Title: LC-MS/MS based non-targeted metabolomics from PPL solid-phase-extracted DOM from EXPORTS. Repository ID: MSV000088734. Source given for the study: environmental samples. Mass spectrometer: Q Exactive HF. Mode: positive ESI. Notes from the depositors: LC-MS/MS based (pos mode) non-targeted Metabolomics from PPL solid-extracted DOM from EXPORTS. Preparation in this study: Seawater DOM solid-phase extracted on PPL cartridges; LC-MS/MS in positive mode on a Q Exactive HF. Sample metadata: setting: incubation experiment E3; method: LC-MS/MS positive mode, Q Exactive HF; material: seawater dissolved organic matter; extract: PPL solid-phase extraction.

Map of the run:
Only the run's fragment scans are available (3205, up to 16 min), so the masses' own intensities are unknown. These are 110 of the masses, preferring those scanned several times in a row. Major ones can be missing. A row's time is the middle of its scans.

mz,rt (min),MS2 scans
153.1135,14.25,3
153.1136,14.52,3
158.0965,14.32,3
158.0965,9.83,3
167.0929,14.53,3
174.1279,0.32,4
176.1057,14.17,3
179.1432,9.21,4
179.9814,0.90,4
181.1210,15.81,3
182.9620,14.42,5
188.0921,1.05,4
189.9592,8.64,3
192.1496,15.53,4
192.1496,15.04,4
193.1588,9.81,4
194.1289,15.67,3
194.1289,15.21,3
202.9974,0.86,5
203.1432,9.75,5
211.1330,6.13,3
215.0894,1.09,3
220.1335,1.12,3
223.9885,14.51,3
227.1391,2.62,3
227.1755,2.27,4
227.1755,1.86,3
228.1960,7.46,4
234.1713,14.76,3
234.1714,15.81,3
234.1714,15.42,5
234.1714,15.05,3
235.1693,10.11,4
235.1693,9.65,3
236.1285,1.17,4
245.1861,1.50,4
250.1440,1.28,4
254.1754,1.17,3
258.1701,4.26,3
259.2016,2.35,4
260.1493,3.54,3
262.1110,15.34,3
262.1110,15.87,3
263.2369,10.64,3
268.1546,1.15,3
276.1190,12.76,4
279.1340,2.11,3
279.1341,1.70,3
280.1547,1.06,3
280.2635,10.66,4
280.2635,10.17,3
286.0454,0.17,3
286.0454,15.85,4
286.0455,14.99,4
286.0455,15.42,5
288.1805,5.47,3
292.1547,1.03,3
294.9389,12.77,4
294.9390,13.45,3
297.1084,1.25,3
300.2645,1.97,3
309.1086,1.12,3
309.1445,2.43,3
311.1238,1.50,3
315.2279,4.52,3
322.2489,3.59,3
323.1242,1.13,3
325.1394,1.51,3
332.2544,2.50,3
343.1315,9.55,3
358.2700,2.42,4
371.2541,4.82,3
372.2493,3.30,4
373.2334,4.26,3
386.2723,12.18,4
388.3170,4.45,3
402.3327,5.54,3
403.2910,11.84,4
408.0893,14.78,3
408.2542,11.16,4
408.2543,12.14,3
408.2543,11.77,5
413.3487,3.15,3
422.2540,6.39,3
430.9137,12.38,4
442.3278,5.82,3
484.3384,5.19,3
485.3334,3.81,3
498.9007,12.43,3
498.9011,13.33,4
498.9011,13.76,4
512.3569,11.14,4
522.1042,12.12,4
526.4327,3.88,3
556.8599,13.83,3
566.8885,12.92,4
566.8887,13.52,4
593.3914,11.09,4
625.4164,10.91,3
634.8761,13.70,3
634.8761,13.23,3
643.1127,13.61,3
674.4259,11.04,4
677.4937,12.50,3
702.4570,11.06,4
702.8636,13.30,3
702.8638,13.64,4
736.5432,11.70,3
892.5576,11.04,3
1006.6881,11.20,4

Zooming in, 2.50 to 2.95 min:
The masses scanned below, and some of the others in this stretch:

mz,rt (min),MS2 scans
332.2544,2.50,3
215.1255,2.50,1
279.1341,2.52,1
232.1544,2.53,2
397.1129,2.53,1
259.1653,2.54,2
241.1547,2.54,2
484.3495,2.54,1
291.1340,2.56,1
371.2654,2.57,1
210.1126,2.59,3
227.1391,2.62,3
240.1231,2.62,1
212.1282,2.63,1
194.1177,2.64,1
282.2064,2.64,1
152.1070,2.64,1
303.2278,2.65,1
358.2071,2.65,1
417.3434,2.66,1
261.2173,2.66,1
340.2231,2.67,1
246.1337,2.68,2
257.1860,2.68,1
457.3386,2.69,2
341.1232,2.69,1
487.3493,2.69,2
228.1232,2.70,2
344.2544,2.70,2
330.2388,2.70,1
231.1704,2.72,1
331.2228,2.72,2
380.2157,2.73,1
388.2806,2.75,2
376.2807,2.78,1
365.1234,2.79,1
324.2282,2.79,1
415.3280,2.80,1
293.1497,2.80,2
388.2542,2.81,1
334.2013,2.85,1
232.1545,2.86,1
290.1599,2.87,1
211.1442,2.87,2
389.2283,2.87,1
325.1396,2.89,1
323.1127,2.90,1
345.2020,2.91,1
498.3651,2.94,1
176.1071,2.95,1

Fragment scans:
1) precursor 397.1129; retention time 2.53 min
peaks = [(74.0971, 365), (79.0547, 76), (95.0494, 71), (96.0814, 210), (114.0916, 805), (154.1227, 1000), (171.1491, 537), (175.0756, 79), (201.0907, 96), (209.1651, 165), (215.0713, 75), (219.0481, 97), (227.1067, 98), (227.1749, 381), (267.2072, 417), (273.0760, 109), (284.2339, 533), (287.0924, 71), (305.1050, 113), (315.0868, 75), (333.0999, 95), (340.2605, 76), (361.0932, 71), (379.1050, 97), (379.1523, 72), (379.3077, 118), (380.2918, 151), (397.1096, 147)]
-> Small ions: 154.1227 C9H16NO+, 114.0916 C6H12NO+, 96.0814 C6H10N+, 95.0494 C6H7O+, 79.0547 C6H7+, 74.0971 C4H12N+.

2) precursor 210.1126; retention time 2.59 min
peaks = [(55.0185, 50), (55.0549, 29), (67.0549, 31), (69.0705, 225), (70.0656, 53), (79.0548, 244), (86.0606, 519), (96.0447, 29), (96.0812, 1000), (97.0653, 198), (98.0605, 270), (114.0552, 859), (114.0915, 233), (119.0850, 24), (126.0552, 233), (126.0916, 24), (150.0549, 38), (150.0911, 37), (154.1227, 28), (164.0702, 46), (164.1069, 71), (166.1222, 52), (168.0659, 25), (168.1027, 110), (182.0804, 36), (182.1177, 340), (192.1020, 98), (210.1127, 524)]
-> Composition C11H16NO3+; not identified further. Estimated probability 1.00.
Fragment ions:
- 210.1127 precursor
- 192.1020 C11H14NO2+ (loss of H2O)
- 182.1177 C10H16NO2+ (loss of CO)
- 168.1027 C9H14NO2+ (loss of C2H2O)
- 166.1222 C10H16NO+ (loss of CO2)
- 164.1069 C10H14NO+ (loss of CH2O2)
- 164.0702 C9H10NO2+ (loss of C2H6O)
- 126.0552 C6H8NO2+ (loss of C5H8O)
- 114.0915 C6H12NO+ (loss of C5H4O2)
- 114.0552 C5H8NO2+ (loss of C6H8O)
- 98.0605 C5H8NO+
- 97.0653 C6H9O+
- 96.0812 C6H10N+
- 86.0606 C4H8NO+
- 79.0548 C6H7+
- 70.0656 C4H8N+
- 69.0705 C5H9+
- 55.0185 C3H3O+

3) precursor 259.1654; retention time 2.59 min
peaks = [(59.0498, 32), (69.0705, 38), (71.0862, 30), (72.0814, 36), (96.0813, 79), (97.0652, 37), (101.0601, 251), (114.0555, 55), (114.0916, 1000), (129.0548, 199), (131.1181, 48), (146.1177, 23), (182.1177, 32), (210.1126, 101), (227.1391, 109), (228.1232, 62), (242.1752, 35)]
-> Likely formula C12H22N2O4 ([M+H]+, ion C12H23N2O4+). Estimated probability 0.93. Class: Fatty Acyls.
Fragment ions:
- 228.1232 C11H18NO4+ (loss of CH5N)
- 227.1391 C11H19N2O3+ (loss of CH4O)
- 210.1126 C11H16NO3+
- 131.1181 C6H15N2O+
- 129.0548 C6H9O3+
- 114.0916 C6H12NO+
- 114.0555 C5H8NO2+
- 101.0601 C5H9O2+
- 96.0813 C6H10N+

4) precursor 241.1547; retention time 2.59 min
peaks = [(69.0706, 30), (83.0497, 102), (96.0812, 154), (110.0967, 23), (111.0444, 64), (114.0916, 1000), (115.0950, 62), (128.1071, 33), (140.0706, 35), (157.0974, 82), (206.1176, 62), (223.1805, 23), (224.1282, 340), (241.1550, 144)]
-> Composition C12H21N2O3+; not identified further. Estimated probability 1.00.
Fragment ions:
- 241.1550 precursor
- 224.1282 C12H18NO3+ (loss of NH3)
- 206.1176 C12H16NO2+ (loss of H2O + NH3)
- 157.0974 C7H13N2O2+ (loss of C5H8O)
- 114.0916 C6H12NO+
- 111.0444 C6H7O2+
- 96.0812 C6H10N+
- 83.0497 C5H7O+

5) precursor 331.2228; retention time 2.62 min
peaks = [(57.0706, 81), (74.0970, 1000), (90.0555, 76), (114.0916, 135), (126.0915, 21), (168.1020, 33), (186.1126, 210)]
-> Likely formula C16H30N2O5 ([M+H]+, ion C16H31N2O5+). A better scan would help confirm this. Estimated probability 0.78.
Fragment ions:
- 186.1126 C9H16NO3+
- 114.0916 C6H12NO+
- 90.0555 C3H8NO2+
- 74.0970 C4H12N+
- 57.0706 C4H9+

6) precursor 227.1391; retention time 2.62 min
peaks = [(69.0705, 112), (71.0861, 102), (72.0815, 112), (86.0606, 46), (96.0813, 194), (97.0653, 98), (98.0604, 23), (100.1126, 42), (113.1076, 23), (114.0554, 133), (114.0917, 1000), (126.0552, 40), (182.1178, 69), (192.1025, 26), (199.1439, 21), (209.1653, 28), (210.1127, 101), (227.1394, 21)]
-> Composition C11H19N2O3+; not identified further. Estimated probability 1.00.
Fragment ions:
- 227.1394 precursor
- 210.1127 C11H16NO3+ (loss of NH3)
- 182.1178 C10H16NO2+ (loss of CH3NO)
- 114.0917 C6H12NO+
- 114.0554 C5H8NO2+
- 100.1126 C6H14N+
- 97.0653 C6H9O+
- 96.0813 C6H10N+
- 86.0606 C4H8NO+
- 72.0815 C4H10N+
- 71.0861 C5H11+
- 69.0705 C5H9+

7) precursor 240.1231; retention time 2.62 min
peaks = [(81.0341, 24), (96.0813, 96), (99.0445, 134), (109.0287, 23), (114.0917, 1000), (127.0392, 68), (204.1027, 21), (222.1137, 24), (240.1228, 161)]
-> Composition C12H18NO4+; not identified further. Estimated probability 1.00.
Fragment ions:
- 240.1228 precursor
- 127.0392 C6H7O3+
- 114.0917 C6H12NO+
- 99.0445 C5H7O2+
- 96.0813 C6H10N+

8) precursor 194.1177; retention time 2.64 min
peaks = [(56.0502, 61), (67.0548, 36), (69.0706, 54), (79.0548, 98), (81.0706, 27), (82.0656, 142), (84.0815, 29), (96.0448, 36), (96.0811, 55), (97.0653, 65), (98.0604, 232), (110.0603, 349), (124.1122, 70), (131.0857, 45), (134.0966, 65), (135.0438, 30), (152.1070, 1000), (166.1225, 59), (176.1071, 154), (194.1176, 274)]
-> Composition C11H16NO2+; not identified further. Estimated probability 1.00.
Fragment ions:
- 194.1176 precursor
- 176.1071 C11H14NO+ (loss of H2O)
- 166.1225 C10H16NO+ (loss of CO)
- 152.1070 C9H14NO+ (loss of C2H2O)
- 134.0966 C9H12N+ (loss of C2H4O2)
- 131.0857 C10H11+ (loss of CH5NO2)
- 124.1122 C8H14N+ (loss of C3H2O2)
- 110.0603 C6H8NO+ (loss of C5H8O)
- 98.0604 C5H8NO+ (loss of C6H8O)
- 97.0653 C6H9O+ (loss of C5H7NO)
- 96.0811 C6H10N+ (loss of C5H6O2)
- 82.0656 C5H8N+
- 79.0548 C6H7+
- 69.0706 C5H9+
- 56.0502 C3H6N+

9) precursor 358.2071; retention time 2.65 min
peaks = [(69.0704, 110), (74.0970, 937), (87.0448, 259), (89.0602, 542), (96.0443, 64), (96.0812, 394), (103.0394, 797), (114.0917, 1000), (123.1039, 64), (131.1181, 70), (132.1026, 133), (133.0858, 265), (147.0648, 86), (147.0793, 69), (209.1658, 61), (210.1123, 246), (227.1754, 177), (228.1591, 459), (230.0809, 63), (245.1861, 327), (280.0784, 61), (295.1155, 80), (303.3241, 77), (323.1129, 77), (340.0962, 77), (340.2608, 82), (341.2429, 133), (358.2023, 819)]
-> Reads as magnesium adduct ion (MgC16H33N3O2Cl+). Estimated probability 0.51.

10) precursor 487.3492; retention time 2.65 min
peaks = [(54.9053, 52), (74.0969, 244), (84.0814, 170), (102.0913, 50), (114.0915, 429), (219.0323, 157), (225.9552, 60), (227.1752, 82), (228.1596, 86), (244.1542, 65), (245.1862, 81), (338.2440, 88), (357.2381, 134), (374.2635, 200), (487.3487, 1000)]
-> Likely formula C24H46N4O6 ([M+H]+, ion C24H47N4O6+). Estimated probability 0.91.
Fragment ions:
- 487.3487 precursor
- 338.2440 C18H32N3O3+
- 245.1862 C12H25N2O3+
- 228.1596 C12H22NO3+
- 227.1752 C12H23N2O2+
- 114.0915 C6H12NO+
- 102.0913 C5H12NO+
- 84.0814 C5H10N+
- 74.0969 C4H12N+

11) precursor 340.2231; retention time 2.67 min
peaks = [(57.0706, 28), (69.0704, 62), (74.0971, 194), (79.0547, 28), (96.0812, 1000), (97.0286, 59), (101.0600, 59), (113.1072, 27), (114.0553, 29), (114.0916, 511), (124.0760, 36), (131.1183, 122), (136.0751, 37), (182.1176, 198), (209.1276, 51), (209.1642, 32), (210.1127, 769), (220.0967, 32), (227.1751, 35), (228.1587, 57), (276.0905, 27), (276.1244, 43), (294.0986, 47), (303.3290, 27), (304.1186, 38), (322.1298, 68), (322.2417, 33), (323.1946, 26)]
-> Tentatively 6-[6-[[(Z)-4-oxopent-2-enoyl]amino]hexanoylamino]hexanamide, CC(=O)C=CC(=O)NCCCCCC(=O)NCCCCCC(N)=O or a related isomer (C17H29N3O4, [M+H]+). Estimated probability 0.52.
Candidates for C17H29N3O4 [M+H]+, with the chance of each:
- 6-[6-[[(Z)-4-oxopent-2-enoyl]amino]hexanoylamino]hexanamide, CC(=O)C=CC(=O)NCCCCCC(=O)NCCCCCC(N)=O 0.41
- none of these 0.59
Fragment ions:
- 210.1127 C11H16NO3+
- 182.1176 C10H16NO2+
- 131.1183 C6H15N2O+
- 114.0916 C6H12NO+
- 101.0600 C5H9O2+
- 97.0286 C5H5O2+
- 96.0812 C6H10N+
- 74.0971 C4H12N+
- 69.0704 C5H9+

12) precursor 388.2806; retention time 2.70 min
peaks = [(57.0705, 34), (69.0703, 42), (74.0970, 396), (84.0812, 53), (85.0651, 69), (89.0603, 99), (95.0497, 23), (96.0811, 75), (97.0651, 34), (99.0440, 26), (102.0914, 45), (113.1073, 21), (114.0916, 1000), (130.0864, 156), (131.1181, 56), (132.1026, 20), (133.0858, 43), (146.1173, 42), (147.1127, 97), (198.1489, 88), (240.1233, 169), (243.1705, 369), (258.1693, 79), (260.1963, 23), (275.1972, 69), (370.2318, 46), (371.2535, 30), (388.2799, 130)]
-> Tentative composition C19H38N3O5+. Estimated probability 0.84.
Fragment ions:
- 388.2799 precursor
- 275.1972 C13H27N2O4+
- 243.1705 C12H23N2O3+
- 198.1489 C11H20NO2+
- 147.1127 C6H15N2O2+
- 146.1173 C7H16NO2+
- 131.1181 C6H15N2O+
- 130.0864 C6H12NO2+
- 114.0916 C6H12NO+
- 102.0914 C5H12NO+
- 96.0811 C6H10N+
- 85.0651 C5H9O+
- 84.0812 C5H10N+
- 74.0970 C4H12N+
- 69.0703 C5H9+

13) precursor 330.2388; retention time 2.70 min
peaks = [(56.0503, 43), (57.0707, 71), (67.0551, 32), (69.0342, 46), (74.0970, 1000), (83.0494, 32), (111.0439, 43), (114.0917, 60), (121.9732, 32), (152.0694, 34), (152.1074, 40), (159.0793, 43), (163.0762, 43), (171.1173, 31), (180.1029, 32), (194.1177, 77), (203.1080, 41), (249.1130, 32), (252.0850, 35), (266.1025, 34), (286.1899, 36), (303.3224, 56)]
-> Tentative composition C16H32N3O4+. A better scan would help confirm this. Estimated probability 0.89.
Fragment ions:
- 163.0762 C10H11O2+
- 152.1074 C9H14NO+
- 114.0917 C6H12NO+
- 111.0439 C6H7O2+
- 74.0970 C4H12N+
- 69.0342 C4H5O+
- 57.0707 C4H9+
- 56.0503 C3H6N+

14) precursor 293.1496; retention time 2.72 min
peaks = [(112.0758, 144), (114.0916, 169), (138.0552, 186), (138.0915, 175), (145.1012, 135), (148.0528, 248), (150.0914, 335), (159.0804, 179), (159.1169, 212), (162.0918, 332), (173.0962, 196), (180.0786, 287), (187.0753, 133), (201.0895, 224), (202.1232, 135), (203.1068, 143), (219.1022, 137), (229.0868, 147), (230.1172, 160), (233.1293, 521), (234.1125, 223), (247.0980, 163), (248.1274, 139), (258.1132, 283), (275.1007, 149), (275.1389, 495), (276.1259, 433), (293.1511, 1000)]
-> Composition C15H21N2O4+; not identified further. Estimated probability 0.98.
Candidates for C15H20N2O4 [M+H]+, with the chance of each:
- Bripiodionen, CC(C)C1OC(=C2C(=O)C(CC(N)=O)N=C2O)C=CC1C 0.11
- Epiderstatin, CC1CC(C)C(O)=NC1=CC(=O)CC1CC(=O)N=C(O)C1 0.11
- none of these 0.78
Fragment ions:
- 293.1511 precursor
- 258.1132 C15H16NO3+ (loss of H2O + NH3)
- 247.0980 C14H15O4+ (loss of CH6N2)
- 234.1125 C13H16NO3+ (loss of C2H5NO)
- 233.1293 C13H17N2O2+ (loss of C2H4O2)
- 229.0868 C14H13O3+
- 219.1022 C13H15O3+ (loss of C2H6N2O)
- 203.1068 C13H15O2+ (loss of C2H6N2O2)
- 202.1232 C13H16NO+ (loss of C2H5NO3)
- 187.0753 C12H11O2+
- 180.0786 C10H12O3+•
- 173.0962 C12H13O+
- 162.0918 C10H12NO+
- 159.1169 C12H15+
- 159.0804 C11H11O+
- 150.0914 C9H12NO+
- 148.0528 C9H8O2+•
- 145.1012 C11H13+
- 138.0915 C8H12NO+
- 138.0552 C7H8NO2+
- 114.0916 C6H12NO+
- 112.0758 C6H10NO+

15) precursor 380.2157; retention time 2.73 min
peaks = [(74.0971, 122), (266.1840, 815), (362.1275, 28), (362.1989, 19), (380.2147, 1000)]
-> Likely formula C17H31N3O5 ([M+Na]+, ion C17H31N3NaO5+). This ion alone may not settle the call. Estimated probability 0.74.
Fragment ions:
- 380.2147 precursor
- 266.1840 C12H25N3NaO2+
- 74.0971 C4H12N+

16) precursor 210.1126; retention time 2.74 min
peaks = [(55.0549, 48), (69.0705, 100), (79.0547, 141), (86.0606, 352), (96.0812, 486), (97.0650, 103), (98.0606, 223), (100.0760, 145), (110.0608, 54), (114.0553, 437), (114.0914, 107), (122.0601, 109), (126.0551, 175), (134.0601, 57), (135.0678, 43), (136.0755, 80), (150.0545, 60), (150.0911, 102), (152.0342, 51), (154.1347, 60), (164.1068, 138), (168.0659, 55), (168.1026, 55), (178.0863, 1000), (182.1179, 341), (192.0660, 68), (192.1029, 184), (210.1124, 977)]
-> Composition C11H16NO3+; not identified further. Estimated probability 1.00.
Fragment ions:
- 210.1124 precursor
- 192.1029 C11H14NO2+ (loss of H2O)
- 182.1179 C10H16NO2+ (loss of CO)
- 178.0863 C10H12NO2+ (loss of CH4O)
- 168.1026 C9H14NO2+ (loss of C2H2O)
- 168.0659 C8H10NO3+ (loss of C3H6)
- 164.1068 C10H14NO+ (loss of CH2O2)
- 152.0342 C7H6NO3+ (loss of C4H10)
- 150.0911 C9H12NO+ (loss of C2H4O2)
- 150.0545 C8H8NO2+ (loss of C3H8O)
- 136.0755 C8H10NO+ (loss of C3H6O2)
- 134.0601 C8H8NO+ (loss of C3H8O2)
- 126.0551 C6H8NO2+ (loss of C5H8O)
- 122.0601 C7H8NO+ (loss of C4H8O2)
- 114.0914 C6H12NO+ (loss of C5H4O2)
- 114.0553 C5H8NO2+ (loss of C6H8O)
- 110.0608 C6H8NO+
- 100.0760 C5H10NO+
- 98.0606 C5H8NO+
- 97.0650 C6H9O+
- 96.0812 C6H10N+
- 86.0606 C4H8NO+
- 79.0547 C6H7+
- 69.0705 C5H9+
- 55.0549 C4H7+

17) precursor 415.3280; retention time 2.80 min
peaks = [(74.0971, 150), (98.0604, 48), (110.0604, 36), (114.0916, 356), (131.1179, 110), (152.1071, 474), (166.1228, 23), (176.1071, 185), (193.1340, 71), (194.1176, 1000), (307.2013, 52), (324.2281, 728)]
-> Small ions: 152.1071 C9H14NO+, 131.1179 C6H15N2O+, 114.0916 C6H12NO+, 74.0971 C4H12N+.

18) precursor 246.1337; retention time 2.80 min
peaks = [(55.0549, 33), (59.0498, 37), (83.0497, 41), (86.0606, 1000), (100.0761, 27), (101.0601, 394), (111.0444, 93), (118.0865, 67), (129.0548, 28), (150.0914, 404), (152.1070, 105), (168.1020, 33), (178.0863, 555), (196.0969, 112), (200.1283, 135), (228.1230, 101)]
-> Likely formula C11H19NO5 ([M+H]+, ion C11H20NO5+). Estimated probability 0.99. Class: Carboxylic acids and derivatives.
Candidates for C11H19NO5 [M+H]+, with the chance of each:
- 6-[(4-methoxy-4-oxobutyl)amino]-6-oxohexanoic acid, COC(=O)CCCNC(=O)CCCCC(=O)O 0.17
- none of these 0.83
Fragment ions:
- 228.1230 C11H18NO4+ (loss of H2O)
- 200.1283 C10H18NO3+ (loss of CH2O2)
- 196.0969 C10H14NO3+
- 178.0863 C10H12NO2+
- 152.1070 C9H14NO+ (loss of C2H6O4)
- 150.0914 C9H12NO+
- 118.0865 C5H12NO2+
- 111.0444 C6H7O2+
- 101.0601 C5H9O2+
- 86.0606 C4H8NO+
- 83.0497 C5H7O+

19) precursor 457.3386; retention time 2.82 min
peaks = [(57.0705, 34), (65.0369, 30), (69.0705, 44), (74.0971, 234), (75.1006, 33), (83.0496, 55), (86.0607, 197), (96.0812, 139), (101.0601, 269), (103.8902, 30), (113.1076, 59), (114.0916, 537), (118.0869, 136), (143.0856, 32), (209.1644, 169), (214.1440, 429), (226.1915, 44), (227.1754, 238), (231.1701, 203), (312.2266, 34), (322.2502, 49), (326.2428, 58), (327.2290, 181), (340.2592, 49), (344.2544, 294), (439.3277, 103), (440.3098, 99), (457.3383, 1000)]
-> Likely formula C23H44N4O5 ([M+H]+, ion C23H45N4O5+). Estimated probability 0.97.
Fragment ions:
- 457.3383 precursor
- 327.2290 C17H31N2O4+
- 322.2502 C18H32N3O2+
- 231.1701 C11H23N2O3+
- 227.1754 C12H23N2O2+
- 226.1915 C12H24N3O+
- 214.1440 C11H20NO3+
- 143.0856 C11H11+
- 118.0869 C5H12NO2+
- 114.0916 C6H12NO+
- 113.1076 C6H13N2+
- 101.0601 C5H9O2+
- 96.0812 C6H10N+
- 86.0607 C4H8NO+
- 83.0496 C5H7O+
- 74.0971 C4H12N+
- 69.0705 C5H9+
- 57.0705 C4H9+

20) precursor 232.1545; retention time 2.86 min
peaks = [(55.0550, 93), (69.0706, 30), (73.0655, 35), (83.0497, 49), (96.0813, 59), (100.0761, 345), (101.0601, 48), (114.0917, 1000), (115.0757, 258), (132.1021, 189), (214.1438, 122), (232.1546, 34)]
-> Composition C11H22NO4+; not identified further. Estimated probability 1.00.
Fragment ions:
- 232.1546 precursor
- 214.1438 C11H20NO3+ (loss of H2O)
- 132.1021 C6H14NO2+
- 115.0757 C6H11O2+
- 114.0917 C6H12NO+
- 101.0601 C5H9O2+
- 100.0761 C5H10NO+
- 96.0813 C6H10N+
- 83.0497 C5H7O+
- 55.0550 C4H7+

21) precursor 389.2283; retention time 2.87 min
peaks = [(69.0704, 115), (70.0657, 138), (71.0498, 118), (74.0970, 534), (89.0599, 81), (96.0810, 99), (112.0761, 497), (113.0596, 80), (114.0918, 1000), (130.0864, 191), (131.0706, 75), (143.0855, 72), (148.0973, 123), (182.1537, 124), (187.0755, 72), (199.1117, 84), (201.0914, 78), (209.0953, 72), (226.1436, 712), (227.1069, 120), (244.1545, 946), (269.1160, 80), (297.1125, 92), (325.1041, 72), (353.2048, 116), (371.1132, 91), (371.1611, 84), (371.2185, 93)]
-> Likely formula C18H32N2O7 ([M+H]+, ion C18H33N2O7+). Estimated probability 0.85.
Fragment ions:
- 371.2185 C18H31N2O6+ (loss of H2O)
- 244.1545 C12H22NO4+
- 227.1069 C15H15O2+
- 226.1436 C12H20NO3+
- 201.0914 C13H13O2+
- 199.1117 C14H15O+
- 187.0755 C12H11O2+
- 182.1537 C11H20NO+
- 148.0973 C6H14NO3+
- 143.0855 C11H11+
- 131.0706 C6H11O3+
- 130.0864 C6H12NO2+
- 114.0918 C6H12NO+
- 113.0596 C6H9O2+
- 112.0761 C6H10NO+
- 96.0810 C6H10N+
- 89.0599 C4H9O2+
- 74.0970 C4H12N+
- 71.0498 C4H7O+
- 70.0657 C4H8N+
- 69.0704 C5H9+

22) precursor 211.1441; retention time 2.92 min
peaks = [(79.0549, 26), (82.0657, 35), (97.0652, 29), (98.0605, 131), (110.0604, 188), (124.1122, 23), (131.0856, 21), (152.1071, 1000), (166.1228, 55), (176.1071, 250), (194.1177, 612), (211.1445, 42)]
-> Composition C11H19N2O2+; not identified further. Estimated probability 1.00.
Fragment ions:
- 211.1445 precursor
- 194.1177 C11H16NO2+ (loss of NH3)
- 176.1071 C11H14NO+ (loss of H2O + NH3)
- 166.1228 C10H16NO+ (loss of CH3NO)
- 152.1071 C9H14NO+ (loss of C2H5NO)
- 110.0604 C6H8NO+
- 98.0605 C5H8NO+

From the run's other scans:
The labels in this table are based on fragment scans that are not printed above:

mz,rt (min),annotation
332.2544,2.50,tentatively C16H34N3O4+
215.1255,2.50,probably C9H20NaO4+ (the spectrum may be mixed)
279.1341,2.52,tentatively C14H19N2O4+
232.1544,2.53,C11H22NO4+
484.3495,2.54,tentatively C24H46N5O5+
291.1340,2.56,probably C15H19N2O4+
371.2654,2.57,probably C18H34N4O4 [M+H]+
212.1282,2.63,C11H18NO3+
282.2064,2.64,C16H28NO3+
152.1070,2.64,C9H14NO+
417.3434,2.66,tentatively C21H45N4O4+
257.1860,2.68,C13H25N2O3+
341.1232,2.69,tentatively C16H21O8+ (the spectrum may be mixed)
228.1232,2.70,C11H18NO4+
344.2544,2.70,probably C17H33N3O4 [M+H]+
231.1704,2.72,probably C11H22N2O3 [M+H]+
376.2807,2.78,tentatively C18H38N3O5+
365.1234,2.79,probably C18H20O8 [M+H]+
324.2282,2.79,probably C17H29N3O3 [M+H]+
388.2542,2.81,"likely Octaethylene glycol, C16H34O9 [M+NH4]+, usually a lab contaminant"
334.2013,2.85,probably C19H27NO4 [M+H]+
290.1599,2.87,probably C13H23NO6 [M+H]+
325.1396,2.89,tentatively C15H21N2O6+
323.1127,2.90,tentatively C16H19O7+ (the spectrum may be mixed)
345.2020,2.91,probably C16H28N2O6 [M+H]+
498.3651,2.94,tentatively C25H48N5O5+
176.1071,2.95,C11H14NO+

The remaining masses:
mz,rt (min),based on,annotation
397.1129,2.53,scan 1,not assigned
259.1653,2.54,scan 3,probably C12H22N2O4 [M+H]+
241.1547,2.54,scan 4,C12H21N2O3+
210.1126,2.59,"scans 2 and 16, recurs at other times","C11H16NO3+ (perhaps background, or a peak's tail)"
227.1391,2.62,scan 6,C11H19N2O3+
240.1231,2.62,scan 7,C12H18NO4+
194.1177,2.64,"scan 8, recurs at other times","C11H16NO2+ (perhaps background, or a peak's tail)"
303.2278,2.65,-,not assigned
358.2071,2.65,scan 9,probably a magnesium adduct ion
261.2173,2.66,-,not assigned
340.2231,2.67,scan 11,"tentatively 6-[6-[[(Z)-4-oxopent-2-enoyl]amino]hexanoylamino]hexanamide or an isomer, C17H29N3O4 [M+H]+"
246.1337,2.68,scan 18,probably C11H19NO5 [M+H]+
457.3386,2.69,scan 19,probably C23H44N4O5 [M+H]+
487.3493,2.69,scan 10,probably C24H46N4O6 [M+H]+
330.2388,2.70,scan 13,tentatively C16H32N3O4+
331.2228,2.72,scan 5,probably C16H30N2O5 [M+H]+
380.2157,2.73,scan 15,probably C17H31N3O5 [M+Na]+
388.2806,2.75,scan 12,tentatively C19H38N3O5+
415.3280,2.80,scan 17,not assigned
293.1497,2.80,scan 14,C15H21N2O4+
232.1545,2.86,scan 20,C11H22NO4+
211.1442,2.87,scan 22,C11H19N2O2+
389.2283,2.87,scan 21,probably C18H32N2O7 [M+H]+